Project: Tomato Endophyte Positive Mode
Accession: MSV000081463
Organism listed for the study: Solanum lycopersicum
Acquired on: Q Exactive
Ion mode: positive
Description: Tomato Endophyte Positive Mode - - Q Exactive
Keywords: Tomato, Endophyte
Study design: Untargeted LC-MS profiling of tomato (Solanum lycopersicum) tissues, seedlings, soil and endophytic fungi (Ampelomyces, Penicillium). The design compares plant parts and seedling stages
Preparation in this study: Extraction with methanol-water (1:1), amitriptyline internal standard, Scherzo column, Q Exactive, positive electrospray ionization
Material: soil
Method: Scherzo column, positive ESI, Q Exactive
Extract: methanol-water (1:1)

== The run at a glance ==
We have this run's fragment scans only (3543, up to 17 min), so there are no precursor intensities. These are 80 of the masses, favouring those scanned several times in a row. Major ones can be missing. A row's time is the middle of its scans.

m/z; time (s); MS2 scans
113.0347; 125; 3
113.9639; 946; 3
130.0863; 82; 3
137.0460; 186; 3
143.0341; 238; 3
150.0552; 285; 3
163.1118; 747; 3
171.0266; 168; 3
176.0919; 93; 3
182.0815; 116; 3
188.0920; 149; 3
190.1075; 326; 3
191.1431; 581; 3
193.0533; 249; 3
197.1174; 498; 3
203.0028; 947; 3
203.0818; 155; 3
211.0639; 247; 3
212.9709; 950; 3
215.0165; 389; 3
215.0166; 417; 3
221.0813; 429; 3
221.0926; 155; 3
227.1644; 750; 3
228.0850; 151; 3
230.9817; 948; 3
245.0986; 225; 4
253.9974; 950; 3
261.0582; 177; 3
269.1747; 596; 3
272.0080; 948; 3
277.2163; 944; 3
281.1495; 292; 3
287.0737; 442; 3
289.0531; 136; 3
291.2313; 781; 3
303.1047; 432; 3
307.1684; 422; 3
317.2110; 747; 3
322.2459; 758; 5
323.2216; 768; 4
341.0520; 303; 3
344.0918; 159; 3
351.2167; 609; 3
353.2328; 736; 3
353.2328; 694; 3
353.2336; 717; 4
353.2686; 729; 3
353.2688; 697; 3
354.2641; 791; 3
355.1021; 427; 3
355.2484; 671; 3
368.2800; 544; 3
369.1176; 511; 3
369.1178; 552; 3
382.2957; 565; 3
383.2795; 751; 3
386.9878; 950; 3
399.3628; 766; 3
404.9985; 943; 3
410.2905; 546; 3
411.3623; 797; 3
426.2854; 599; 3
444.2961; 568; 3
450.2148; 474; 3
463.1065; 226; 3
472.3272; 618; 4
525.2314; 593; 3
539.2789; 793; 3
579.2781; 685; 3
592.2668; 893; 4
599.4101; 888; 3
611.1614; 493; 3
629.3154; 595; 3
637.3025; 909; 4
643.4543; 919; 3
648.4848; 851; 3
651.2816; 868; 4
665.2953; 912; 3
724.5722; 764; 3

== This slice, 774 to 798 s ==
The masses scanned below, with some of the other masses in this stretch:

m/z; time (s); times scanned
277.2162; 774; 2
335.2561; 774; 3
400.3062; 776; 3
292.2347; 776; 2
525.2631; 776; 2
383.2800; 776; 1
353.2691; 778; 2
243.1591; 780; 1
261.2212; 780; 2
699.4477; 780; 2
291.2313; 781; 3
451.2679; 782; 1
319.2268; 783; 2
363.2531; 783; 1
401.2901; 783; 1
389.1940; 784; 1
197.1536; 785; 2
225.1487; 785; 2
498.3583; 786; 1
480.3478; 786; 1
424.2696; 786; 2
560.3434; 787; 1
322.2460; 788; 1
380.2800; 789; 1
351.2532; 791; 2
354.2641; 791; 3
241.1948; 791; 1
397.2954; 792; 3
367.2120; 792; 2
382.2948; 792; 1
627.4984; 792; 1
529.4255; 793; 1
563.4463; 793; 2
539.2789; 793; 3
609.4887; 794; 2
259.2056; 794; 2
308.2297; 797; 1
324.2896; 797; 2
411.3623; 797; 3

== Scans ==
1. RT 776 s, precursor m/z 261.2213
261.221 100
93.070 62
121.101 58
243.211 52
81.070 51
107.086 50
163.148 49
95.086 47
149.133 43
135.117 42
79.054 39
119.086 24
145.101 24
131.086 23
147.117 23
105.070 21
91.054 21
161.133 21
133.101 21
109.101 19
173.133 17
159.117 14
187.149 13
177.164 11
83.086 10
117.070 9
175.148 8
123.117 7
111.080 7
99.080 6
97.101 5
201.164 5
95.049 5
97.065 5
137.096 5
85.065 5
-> Composition C18H29O+; not identified further. (p = 1.00). Likely class: Fatty Acyls.
Fragment ions: 79.054 C6H7+ loss of C12H22O; 81.070 C6H9+ loss of C12H20O; 83.086 C6H11+ loss of C12H18O; 85.065 C5H9O+ loss of C13H20; 91.054 C7H7+ loss of C11H22O; 93.070 C7H9+ loss of C11H20O; 95.049 C6H7O+ loss of C12H22; 95.086 C7H11+ loss of C11H18O; 97.065 C6H9O+ loss of C12H20; 97.101 C7H13+ loss of C11H16O; 99.080 C6H11O+ loss of C12H18; 105.070 C8H9+ loss of C10H20O; 107.086 C8H11+ loss of C10H18O; 109.101 C8H13+ loss of C10H16O; 111.080 C7H11O+ loss of C11H18; 117.070 C9H9+ loss of C9H20O; 119.086 C9H11+ loss of C9H18O; 121.101 C9H13+ loss of C9H16O; 123.117 C9H15+ loss of C9H14O; 131.086 C10H11+ loss of C8H18O; 133.101 C10H13+ loss of C8H16O; 135.117 C10H15+ loss of C8H14O; 137.096 C9H13O+ loss of C9H16; 145.101 C11H13+ loss of C7H16O; 147.117 C11H15+ loss of C7H14O; 149.133 C11H17+ loss of C7H12O; 159.117 C12H15+ loss of C6H14O; 161.133 C12H17+ loss of C6H12O; 163.148 C12H19+ loss of C6H10O; 173.133 C13H17+ loss of C5H12O; 175.148 C13H19+ loss of C5H10O; 177.164 C13H21+ loss of C5H8O; 187.149 C14H19+ loss of C4H10O; 201.164 C15H21+ loss of C3H8O; 243.211 C18H27+ loss of H2O; 261.221 C18H29O+ (precursor)

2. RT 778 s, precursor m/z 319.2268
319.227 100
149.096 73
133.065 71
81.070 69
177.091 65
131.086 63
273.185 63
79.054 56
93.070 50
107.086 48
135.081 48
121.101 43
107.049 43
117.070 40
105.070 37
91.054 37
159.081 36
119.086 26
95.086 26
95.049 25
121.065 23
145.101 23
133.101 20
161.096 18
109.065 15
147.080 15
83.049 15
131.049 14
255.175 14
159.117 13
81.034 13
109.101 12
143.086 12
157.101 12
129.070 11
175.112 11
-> Composition C20H31O3+; not identified further. (p = 1.00).
Fragment ions: 79.054 C6H7+; 81.034 C5H5O+; 81.070 C6H9+; 83.049 C5H7O+; 91.054 C7H7+; 93.070 C7H9+; 95.049 C6H7O+; 95.086 C7H11+; 105.070 C8H9+; 107.049 C7H7O+; 107.086 C8H11+; 109.065 C7H9O+; 109.101 C8H13+; 117.070 C9H9+; 119.086 C9H11+; 121.065 C8H9O+ loss of C12H22O2; 121.101 C9H13+ loss of C11H18O3; 129.070 C10H9+ loss of C10H22O3; 131.049 C9H7O+ loss of C11H24O2; 131.086 C10H11+ loss of C10H20O3; 133.065 C9H9O+ loss of C11H22O2; 133.101 C10H13+ loss of C10H18O3; 135.081 C9H11O+ loss of C11H20O2; 143.086 C11H11+ loss of C9H20O3; 145.101 C11H13+ loss of C9H18O3; 147.080 C10H11O+ loss of C10H20O2; 149.096 C10H13O+ loss of C10H18O2; 157.101 C12H13+ loss of C8H18O3; 159.081 C11H11O+ loss of C9H20O2; 159.117 C12H15+ loss of C8H16O3; 161.096 C11H13O+ loss of C9H18O2; 175.112 C12H15O+ loss of C8H16O2; 177.091 C11H13O2+ loss of C9H18O; 255.175 C18H23O+; 273.185 C18H25O2+ loss of C2H6O; 319.227 C20H31O3+ (precursor)

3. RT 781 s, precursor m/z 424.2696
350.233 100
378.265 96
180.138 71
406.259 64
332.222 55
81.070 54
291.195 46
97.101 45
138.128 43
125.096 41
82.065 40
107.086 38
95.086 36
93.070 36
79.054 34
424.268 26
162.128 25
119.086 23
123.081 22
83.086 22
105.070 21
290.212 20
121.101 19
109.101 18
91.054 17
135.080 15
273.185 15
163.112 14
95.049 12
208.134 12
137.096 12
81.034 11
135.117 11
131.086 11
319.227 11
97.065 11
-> Composition C23H38NO6+; not identified further. (p = 0.99).
Fragment ions: 79.054 C6H7+; 81.034 C5H5O+; 81.070 C6H9+; 82.065 C5H8N+; 83.086 C6H11+; 91.054 C7H7+; 93.070 C7H9+; 95.049 C6H7O+; 95.086 C7H11+; 97.065 C6H9O+; 97.101 C7H13+; 105.070 C8H9+; 107.086 C8H11+; 109.101 C8H13+; 119.086 C9H11+; 121.101 C9H13+; 123.081 C8H11O+; 125.096 C8H13O+; 131.086 C10H11+; 135.080 C9H11O+; 135.117 C10H15+; 137.096 C9H13O+; 138.128 C9H16N+; 162.128 C11H16N+; 163.112 C11H15O+; 180.138 C11H18NO+; 208.134 C12H18NO2+; 273.185 C18H25O2+ loss of C5H13NO4; 290.212 C18H28NO2+ loss of C5H10O4; 291.195 C18H27O3+ loss of C5H11NO3; 319.227 C20H31O3+ loss of C3H7NO3; 332.222 C20H30NO3+ loss of C3H8O3; 350.233 C20H32NO4+ loss of C3H6O2; 378.265 C22H36NO4+ loss of CH2O2; 406.259 C23H36NO5+ loss of H2O; 424.268 C23H38NO6+ (precursor)

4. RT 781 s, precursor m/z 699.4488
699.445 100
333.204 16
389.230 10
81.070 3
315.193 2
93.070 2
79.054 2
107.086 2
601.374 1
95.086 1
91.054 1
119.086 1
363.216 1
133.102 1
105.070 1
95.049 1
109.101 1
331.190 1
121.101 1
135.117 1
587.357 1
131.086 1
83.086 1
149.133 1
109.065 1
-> Ion formula probably C39H64NaO9+. (p = 0.51).
Fragment ions: 79.054 C6H7+; 81.070 C6H9+; 91.054 C7H7+; 93.070 C7H9+; 95.049 C6H7O+; 95.086 C7H11+; 105.070 C8H9+; 107.086 C8H11+; 109.101 C8H13+; 119.086 C9H11+; 121.101 C9H13+; 133.102 C10H13+; 135.117 C10H15+; 315.193 C18H28NaO3+; 333.204 C18H30NaO4+; 389.230 C21H34NaO5+; 699.445 C39H64NaO9+ (precursor)

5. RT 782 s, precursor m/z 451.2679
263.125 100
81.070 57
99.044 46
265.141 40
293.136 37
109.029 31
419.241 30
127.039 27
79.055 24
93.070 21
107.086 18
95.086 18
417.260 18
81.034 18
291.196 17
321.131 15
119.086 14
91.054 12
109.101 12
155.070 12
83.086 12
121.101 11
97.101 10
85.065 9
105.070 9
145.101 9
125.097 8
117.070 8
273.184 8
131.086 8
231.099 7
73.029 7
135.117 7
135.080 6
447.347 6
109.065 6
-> Neutral losses: CH4O to 419.241. By mass alone: 145.101 C11H13+, 135.117 C10H15+, 131.086 C10H11+, 127.039 C6H7O3+, 125.097 C8H13O+, 121.101 C9H13+, 119.086 C9H11+, 117.070 C9H9+, 109.101 C8H13+, 109.065 C7H9O+, 109.029 C6H5O2+, 107.086 C8H11+, 105.070 C8H9+, 99.044 C5H7O2+, 97.101 C7H13+, 95.086 C7H11+, 93.070 C7H9+, 91.054 C7H7+, 85.065 C5H9O+, 83.086 C6H11+, 81.070 C6H9+, 81.034 C5H5O+, 79.055 C6H7+, 73.029 C3H5O2+. Ranked ion formulas (unconfirmed): C23H40NaO7+, score 0.10. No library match.

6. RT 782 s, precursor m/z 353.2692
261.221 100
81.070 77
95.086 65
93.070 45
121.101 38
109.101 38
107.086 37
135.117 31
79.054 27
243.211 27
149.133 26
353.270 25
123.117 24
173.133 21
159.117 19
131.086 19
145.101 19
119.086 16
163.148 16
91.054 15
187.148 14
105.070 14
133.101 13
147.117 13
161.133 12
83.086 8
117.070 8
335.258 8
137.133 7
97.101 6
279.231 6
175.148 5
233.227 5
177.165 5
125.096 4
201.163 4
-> Tentatively the lipid MG 18:3 (C21H36O4, [M+H]+). (p = 0.57).
Fragment ions: 79.054 C6H7+; 81.070 C6H9+; 83.086 C6H11+; 91.054 C7H7+; 93.070 C7H9+; 95.086 C7H11+; 97.101 C7H13+; 105.070 C8H9+; 107.086 C8H11+; 109.101 C8H13+; 117.070 C9H9+; 119.086 C9H11+; 121.101 C9H13+; 123.117 C9H15+; 131.086 C10H11+; 133.101 C10H13+; 135.117 C10H15+; 137.133 C10H17+; 145.101 C11H13+; 147.117 C11H15+; 149.133 C11H17+; 159.117 C12H15+; 161.133 C12H17+ loss of C9H20O4; 163.148 C12H19+ loss of C9H18O4; 173.133 C13H17+; 175.148 C13H19+ loss of C8H18O4; 177.165 C13H21+ loss of C8H16O4; 187.148 C14H19+; 233.227 C17H29+ loss of C4H8O4; 243.211 C18H27+; 261.221 C18H29O+ loss of C3H8O3; 279.231 C18H31O2+ loss of C3H6O2; 335.258 C21H35O3+ loss of H2O; 353.270 C21H37O4+ (precursor)

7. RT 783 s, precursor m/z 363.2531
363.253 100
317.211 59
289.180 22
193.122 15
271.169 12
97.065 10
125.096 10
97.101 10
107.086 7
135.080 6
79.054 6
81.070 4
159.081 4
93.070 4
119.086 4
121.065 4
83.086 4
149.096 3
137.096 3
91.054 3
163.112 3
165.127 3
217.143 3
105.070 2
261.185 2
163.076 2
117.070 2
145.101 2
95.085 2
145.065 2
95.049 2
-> Composition C22H35O4+; not identified further. (p = 0.99).
Fragment ions: 79.054 C6H7+; 81.070 C6H9+; 83.086 C6H11+; 91.054 C7H7+; 93.070 C7H9+; 97.065 C6H9O+; 97.101 C7H13+; 107.086 C8H11+; 119.086 C9H11+; 121.065 C8H9O+; 125.096 C8H13O+; 135.080 C9H11O+; 137.096 C9H13O+; 149.096 C10H13O+; 159.081 C11H11O+; 163.112 C11H15O+; 165.127 C11H17O+ loss of C11H18O3; 193.122 C12H17O2+ loss of C10H18O2; 217.143 C11H21O4+ loss of C11H14; 289.180 C18H25O3+ loss of C4H10O; 317.211 C20H29O3+ loss of C2H6O; 363.253 C22H35O4+ (precursor)

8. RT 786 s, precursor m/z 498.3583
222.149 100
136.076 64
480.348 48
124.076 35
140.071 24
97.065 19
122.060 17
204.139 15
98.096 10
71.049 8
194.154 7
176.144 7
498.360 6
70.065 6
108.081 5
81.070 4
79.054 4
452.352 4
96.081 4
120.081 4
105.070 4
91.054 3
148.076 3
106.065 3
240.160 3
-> Composition C31H48NO4+; not identified further. (p = 0.97).
Fragment ions: 70.065 C4H8N+; 71.049 C4H7O+; 79.054 C6H7+; 81.070 C6H9+; 97.065 C6H9O+; 98.096 C6H12N+; 108.081 C7H10N+; 122.060 C7H8NO+; 124.076 C7H10NO+; 136.076 C8H10NO+; 140.071 C7H10NO2+; 176.144 C12H18N+; 194.154 C12H20NO+; 204.139 C13H18NO+; 222.149 C13H20NO2+; 452.352 C30H46NO2+ loss of CH2O2; 480.348 C31H46NO3+ loss of H2O; 498.360 C31H48NO4+ (precursor)

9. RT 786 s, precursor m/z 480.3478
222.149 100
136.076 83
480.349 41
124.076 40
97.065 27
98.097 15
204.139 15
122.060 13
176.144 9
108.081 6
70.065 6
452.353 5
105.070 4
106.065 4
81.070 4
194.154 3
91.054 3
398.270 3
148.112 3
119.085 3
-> Ion formula probably C31H46NO3+. (p = 0.57).
Fragment ions: 70.065 C4H8N+; 97.065 C6H9O+; 98.097 C6H12N+; 105.070 C8H9+; 106.065 C7H8N+; 108.081 C7H10N+; 122.060 C7H8NO+; 124.076 C7H10NO+; 136.076 C8H10NO+; 176.144 C12H18N+; 204.139 C13H18NO+; 222.149 C13H20NO2+; 452.353 C30H46NO2+ loss of CO; 480.349 C31H46NO3+ (precursor)

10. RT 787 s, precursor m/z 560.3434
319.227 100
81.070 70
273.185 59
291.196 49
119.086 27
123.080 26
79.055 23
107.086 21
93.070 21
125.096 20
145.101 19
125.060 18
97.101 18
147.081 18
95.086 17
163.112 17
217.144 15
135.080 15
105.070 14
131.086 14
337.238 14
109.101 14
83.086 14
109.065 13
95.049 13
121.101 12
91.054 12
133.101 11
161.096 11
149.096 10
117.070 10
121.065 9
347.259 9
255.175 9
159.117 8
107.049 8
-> Composition C28H50NO10+; not identified further. (p = 0.95).
Fragment ions: 79.055 C6H7+; 81.070 C6H9+; 83.086 C6H11+; 91.054 C7H7+; 93.070 C7H9+; 95.049 C6H7O+; 95.086 C7H11+; 97.101 C7H13+; 105.070 C8H9+; 107.049 C7H7O+; 107.086 C8H11+; 109.065 C7H9O+; 109.101 C8H13+; 117.070 C9H9+; 119.086 C9H11+; 121.065 C8H9O+; 121.101 C9H13+; 123.080 C8H11O+; 125.060 C7H9O2+; 125.096 C8H13O+; 131.086 C10H11+; 133.101 C10H13+; 135.080 C9H11O+; 145.101 C11H13+; 147.081 C10H11O+; 149.096 C10H13O+; 159.117 C12H15+; 161.096 C11H13O+; 163.112 C11H15O+; 217.144 C11H21O4+; 255.175 C18H23O+; 273.185 C18H25O2+; 291.196 C18H27O3+; 319.227 C20H31O3+; 337.238 C20H33O4+; 347.259 C22H35O3+

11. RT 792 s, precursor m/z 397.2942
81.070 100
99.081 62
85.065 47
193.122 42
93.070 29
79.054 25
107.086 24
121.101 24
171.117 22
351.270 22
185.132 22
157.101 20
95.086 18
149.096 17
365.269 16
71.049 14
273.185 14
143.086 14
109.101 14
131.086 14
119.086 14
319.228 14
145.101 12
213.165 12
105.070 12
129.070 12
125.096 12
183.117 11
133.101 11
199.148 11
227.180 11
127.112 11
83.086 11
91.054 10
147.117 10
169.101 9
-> Ion formula probably C23H41O5+. (p = 0.77).
Fragment ions: 71.049 C4H7O+; 79.054 C6H7+; 81.070 C6H9+; 83.086 C6H11+; 85.065 C5H9O+; 91.054 C7H7+; 93.070 C7H9+; 95.086 C7H11+; 99.081 C6H11O+; 105.070 C8H9+; 107.086 C8H11+; 109.101 C8H13+; 119.086 C9H11+; 121.101 C9H13+; 125.096 C8H13O+; 127.112 C8H15O+; 129.070 C10H9+; 131.086 C10H11+; 133.101 C10H13+; 143.086 C11H11+; 145.101 C11H13+; 147.117 C11H15+; 149.096 C10H13O+; 157.101 C12H13+; 169.101 C13H13+; 171.117 C13H15+; 183.117 C14H15+; 185.132 C14H17+; 193.122 C12H17O2+; 199.148 C15H19+; 213.165 C16H21+; 319.228 C20H31O3+; 365.269 C22H37O4+ loss of CH4O

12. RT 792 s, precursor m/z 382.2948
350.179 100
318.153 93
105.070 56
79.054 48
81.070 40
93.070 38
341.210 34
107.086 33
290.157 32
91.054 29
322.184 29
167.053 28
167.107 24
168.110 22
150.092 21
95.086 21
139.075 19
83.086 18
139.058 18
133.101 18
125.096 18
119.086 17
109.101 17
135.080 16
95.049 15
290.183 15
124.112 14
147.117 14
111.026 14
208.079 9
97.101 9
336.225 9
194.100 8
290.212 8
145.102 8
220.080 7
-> By mass alone: 150.092 C9H12NO+, 147.117 C11H15+, 145.102 C11H13+, 133.101 C10H13+, 125.096 C8H13O+, 124.112 C8H14N+, 119.086 C9H11+, 109.101 C8H13+, 107.086 C8H11+, 105.070 C8H9+, 97.101 C7H13+, 95.086 C7H11+, 93.070 C7H9+, 91.054 C7H7+, 83.086 C6H11+, 81.070 C6H9+, 79.054 C6H7+. No formula scored well. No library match.

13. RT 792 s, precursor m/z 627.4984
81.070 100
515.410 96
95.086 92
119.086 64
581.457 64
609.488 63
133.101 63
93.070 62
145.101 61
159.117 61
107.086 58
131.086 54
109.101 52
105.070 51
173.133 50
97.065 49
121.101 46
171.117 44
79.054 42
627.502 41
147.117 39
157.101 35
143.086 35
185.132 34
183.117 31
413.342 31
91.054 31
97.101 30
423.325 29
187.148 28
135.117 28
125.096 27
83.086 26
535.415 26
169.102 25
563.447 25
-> Ion formula probably C40H67O5+.
Fragment ions: 79.054 C6H7+; 81.070 C6H9+; 83.086 C6H11+; 91.054 C7H7+; 93.070 C7H9+; 95.086 C7H11+; 97.065 C6H9O+; 97.101 C7H13+; 105.070 C8H9+; 107.086 C8H11+; 109.101 C8H13+; 119.086 C9H11+; 121.101 C9H13+; 125.096 C8H13O+; 131.086 C10H11+; 133.101 C10H13+; 135.117 C10H15+; 143.086 C11H11+; 145.101 C11H13+; 147.117 C11H15+; 157.101 C12H13+; 159.117 C12H15+; 169.102 C13H13+; 171.117 C13H15+; 173.133 C13H17+; 183.117 C14H15+; 185.132 C14H17+; 187.148 C14H19+; 413.342 C28H45O2+; 423.325 C29H43O2+; 515.410 C33H55O4+ loss of C7H12O; 563.447 C38H59O3+; 581.457 C38H61O4+ loss of C2H6O; 609.488 C40H65O4+ loss of H2O; 627.502 C40H67O5+ (precursor)

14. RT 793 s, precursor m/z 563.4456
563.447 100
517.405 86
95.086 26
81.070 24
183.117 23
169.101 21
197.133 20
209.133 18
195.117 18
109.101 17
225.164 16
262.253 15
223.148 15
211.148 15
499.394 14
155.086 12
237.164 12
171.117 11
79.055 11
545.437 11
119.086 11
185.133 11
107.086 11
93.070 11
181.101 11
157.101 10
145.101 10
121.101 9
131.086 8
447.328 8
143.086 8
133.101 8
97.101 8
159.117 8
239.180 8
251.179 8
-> Formula only (level 4): ion C38H59O3+; adduct uncertain.
Fragment ions: 79.055 C6H7+; 81.070 C6H9+; 93.070 C7H9+; 95.086 C7H11+; 97.101 C7H13+; 107.086 C8H11+; 109.101 C8H13+; 119.086 C9H11+; 121.101 C9H13+; 131.086 C10H11+; 133.101 C10H13+; 143.086 C11H11+; 145.101 C11H13+; 155.086 C12H11+; 157.101 C12H13+; 159.117 C12H15+; 169.101 C13H13+; 171.117 C13H15+; 181.101 C14H13+; 183.117 C14H15+; 185.133 C14H17+; 195.117 C15H15+; 197.133 C15H17+; 209.133 C16H17+; 211.148 C16H19+; 223.148 C17H19+; 225.164 C17H21+; 237.164 C18H21+; 239.180 C18H23+; 251.179 C19H23+; 447.328 C31H43O2+ loss of C7H16O; 499.394 C36H51O+; 517.405 C36H53O2+ loss of C2H6O; 545.437 C38H57O2+ loss of H2O; 563.447 C38H59O3+ (precursor)

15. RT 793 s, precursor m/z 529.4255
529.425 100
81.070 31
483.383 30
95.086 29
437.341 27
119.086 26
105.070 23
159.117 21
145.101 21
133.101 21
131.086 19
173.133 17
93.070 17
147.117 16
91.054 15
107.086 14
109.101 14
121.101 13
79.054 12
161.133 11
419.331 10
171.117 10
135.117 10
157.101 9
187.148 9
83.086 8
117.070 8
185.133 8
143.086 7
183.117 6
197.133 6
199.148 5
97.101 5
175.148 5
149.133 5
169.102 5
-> Composition C34H57O4+; not identified further. (p = 0.92).
Fragment ions: 79.054 C6H7+; 81.070 C6H9+; 83.086 C6H11+; 91.054 C7H7+; 93.070 C7H9+; 95.086 C7H11+; 97.101 C7H13+; 105.070 C8H9+; 107.086 C8H11+; 109.101 C8H13+; 117.070 C9H9+; 119.086 C9H11+; 121.101 C9H13+; 131.086 C10H11+; 133.101 C10H13+; 135.117 C10H15+; 143.086 C11H11+; 145.101 C11H13+; 147.117 C11H15+; 149.133 C11H17+; 157.101 C12H13+; 159.117 C12H15+; 161.133 C12H17+; 169.102 C13H13+; 171.117 C13H15+; 173.133 C13H17+; 175.148 C13H19+; 183.117 C14H15+; 185.133 C14H17+; 187.148 C14H19+; 197.133 C15H17+; 199.148 C15H19+; 483.383 C32H51O3+ loss of C2H6O; 529.425 C34H57O4+ (precursor)

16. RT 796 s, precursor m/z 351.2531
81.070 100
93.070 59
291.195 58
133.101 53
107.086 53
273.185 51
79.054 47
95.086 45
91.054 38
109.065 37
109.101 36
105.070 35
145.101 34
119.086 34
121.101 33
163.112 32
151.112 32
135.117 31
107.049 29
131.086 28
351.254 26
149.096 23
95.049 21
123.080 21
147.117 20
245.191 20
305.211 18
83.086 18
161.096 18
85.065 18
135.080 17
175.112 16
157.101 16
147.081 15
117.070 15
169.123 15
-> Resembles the [M+H]+ spectrum of 5-(1,2,4a,5-tetramethyl-7-oxo-3,4,8,8a-tetrahydro-2H-naphthalen-1-yl)-3-methylpentanoic acid (CC1=CC(=O)CC2C1(C)CCC(C)C2(C)CCC(C)CC(=O)O, m/z 321.2424); the precursor differs by +CH2O. (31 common, 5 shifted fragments) Likely C21H34O4, observed as [M+H]+. The link is tentative.
Fragment ions: 79.054 C6H7+; 81.070 C6H9+; 83.086 C6H11+; 85.065 C5H9O+; 91.054 C7H7+; 93.070 C7H9+; 95.049 C6H7O+; 95.086 C7H11+; 105.070 C8H9+; 107.086 C8H11+; 109.065 C7H9O+; 109.101 C8H13+; 117.070 C9H9+; 119.086 C9H11+; 121.101 C9H13+; 123.080 C8H11O+; 131.086 C10H11+; 133.101 C10H13+; 135.080 C9H11O+; 135.117 C10H15+; 145.101 C11H13+; 147.081 C10H11O+; 147.117 C11H15+; 149.096 C10H13O+; 151.112 C10H15O+; 161.096 C11H13O+ loss of C10H22O3; 163.112 C11H15O+ loss of C10H20O3; 175.112 C12H15O+ loss of C9H20O3; 273.185 C18H25O2+; 351.254 C21H35O4+ (precursor)

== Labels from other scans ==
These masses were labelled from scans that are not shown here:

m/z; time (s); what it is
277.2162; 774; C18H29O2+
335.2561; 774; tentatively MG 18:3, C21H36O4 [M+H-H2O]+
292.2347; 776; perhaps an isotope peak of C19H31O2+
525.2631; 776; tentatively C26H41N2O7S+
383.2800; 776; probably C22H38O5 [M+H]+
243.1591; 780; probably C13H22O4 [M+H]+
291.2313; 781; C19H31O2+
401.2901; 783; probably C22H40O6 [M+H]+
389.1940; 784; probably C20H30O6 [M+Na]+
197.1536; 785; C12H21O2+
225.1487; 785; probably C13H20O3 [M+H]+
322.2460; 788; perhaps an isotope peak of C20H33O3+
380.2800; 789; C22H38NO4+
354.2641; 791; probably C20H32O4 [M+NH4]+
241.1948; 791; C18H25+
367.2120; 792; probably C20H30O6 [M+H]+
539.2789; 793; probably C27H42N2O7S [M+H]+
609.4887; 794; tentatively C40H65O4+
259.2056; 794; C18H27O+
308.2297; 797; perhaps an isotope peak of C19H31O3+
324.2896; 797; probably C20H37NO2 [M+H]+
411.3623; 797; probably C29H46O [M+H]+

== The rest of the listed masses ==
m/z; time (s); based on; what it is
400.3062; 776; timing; probably [M+NH4]+ of the molecule that gives 383.2800 (C22H38O5)
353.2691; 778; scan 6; tentatively MG 18:3, C21H36O4 [M+H]+
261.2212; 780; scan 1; C18H29O+
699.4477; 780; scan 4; tentatively C39H64NaO9+
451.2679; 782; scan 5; not assigned
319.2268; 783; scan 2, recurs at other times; C20H31O3+ (perhaps background, or a peak's tail)
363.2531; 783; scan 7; C22H35O4+
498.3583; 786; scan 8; C31H48NO4+
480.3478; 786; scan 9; tentatively C31H46NO3+
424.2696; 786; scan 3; C23H38NO6+
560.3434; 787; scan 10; C28H50NO10+
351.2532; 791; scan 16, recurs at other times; probably C21H34O4 [M+H]+ (perhaps background, or a peak's tail)
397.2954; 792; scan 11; tentatively C23H41O5+
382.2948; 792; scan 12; not assigned
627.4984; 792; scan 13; tentatively C40H67O5+
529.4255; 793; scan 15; C34H57O4+
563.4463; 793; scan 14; C38H59O3+

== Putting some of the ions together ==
- At 776 s, 2 masses probably come from one molecule, C22H38O5: 383.2800 [M+H]+ and 400.3062 [M+NH4]+.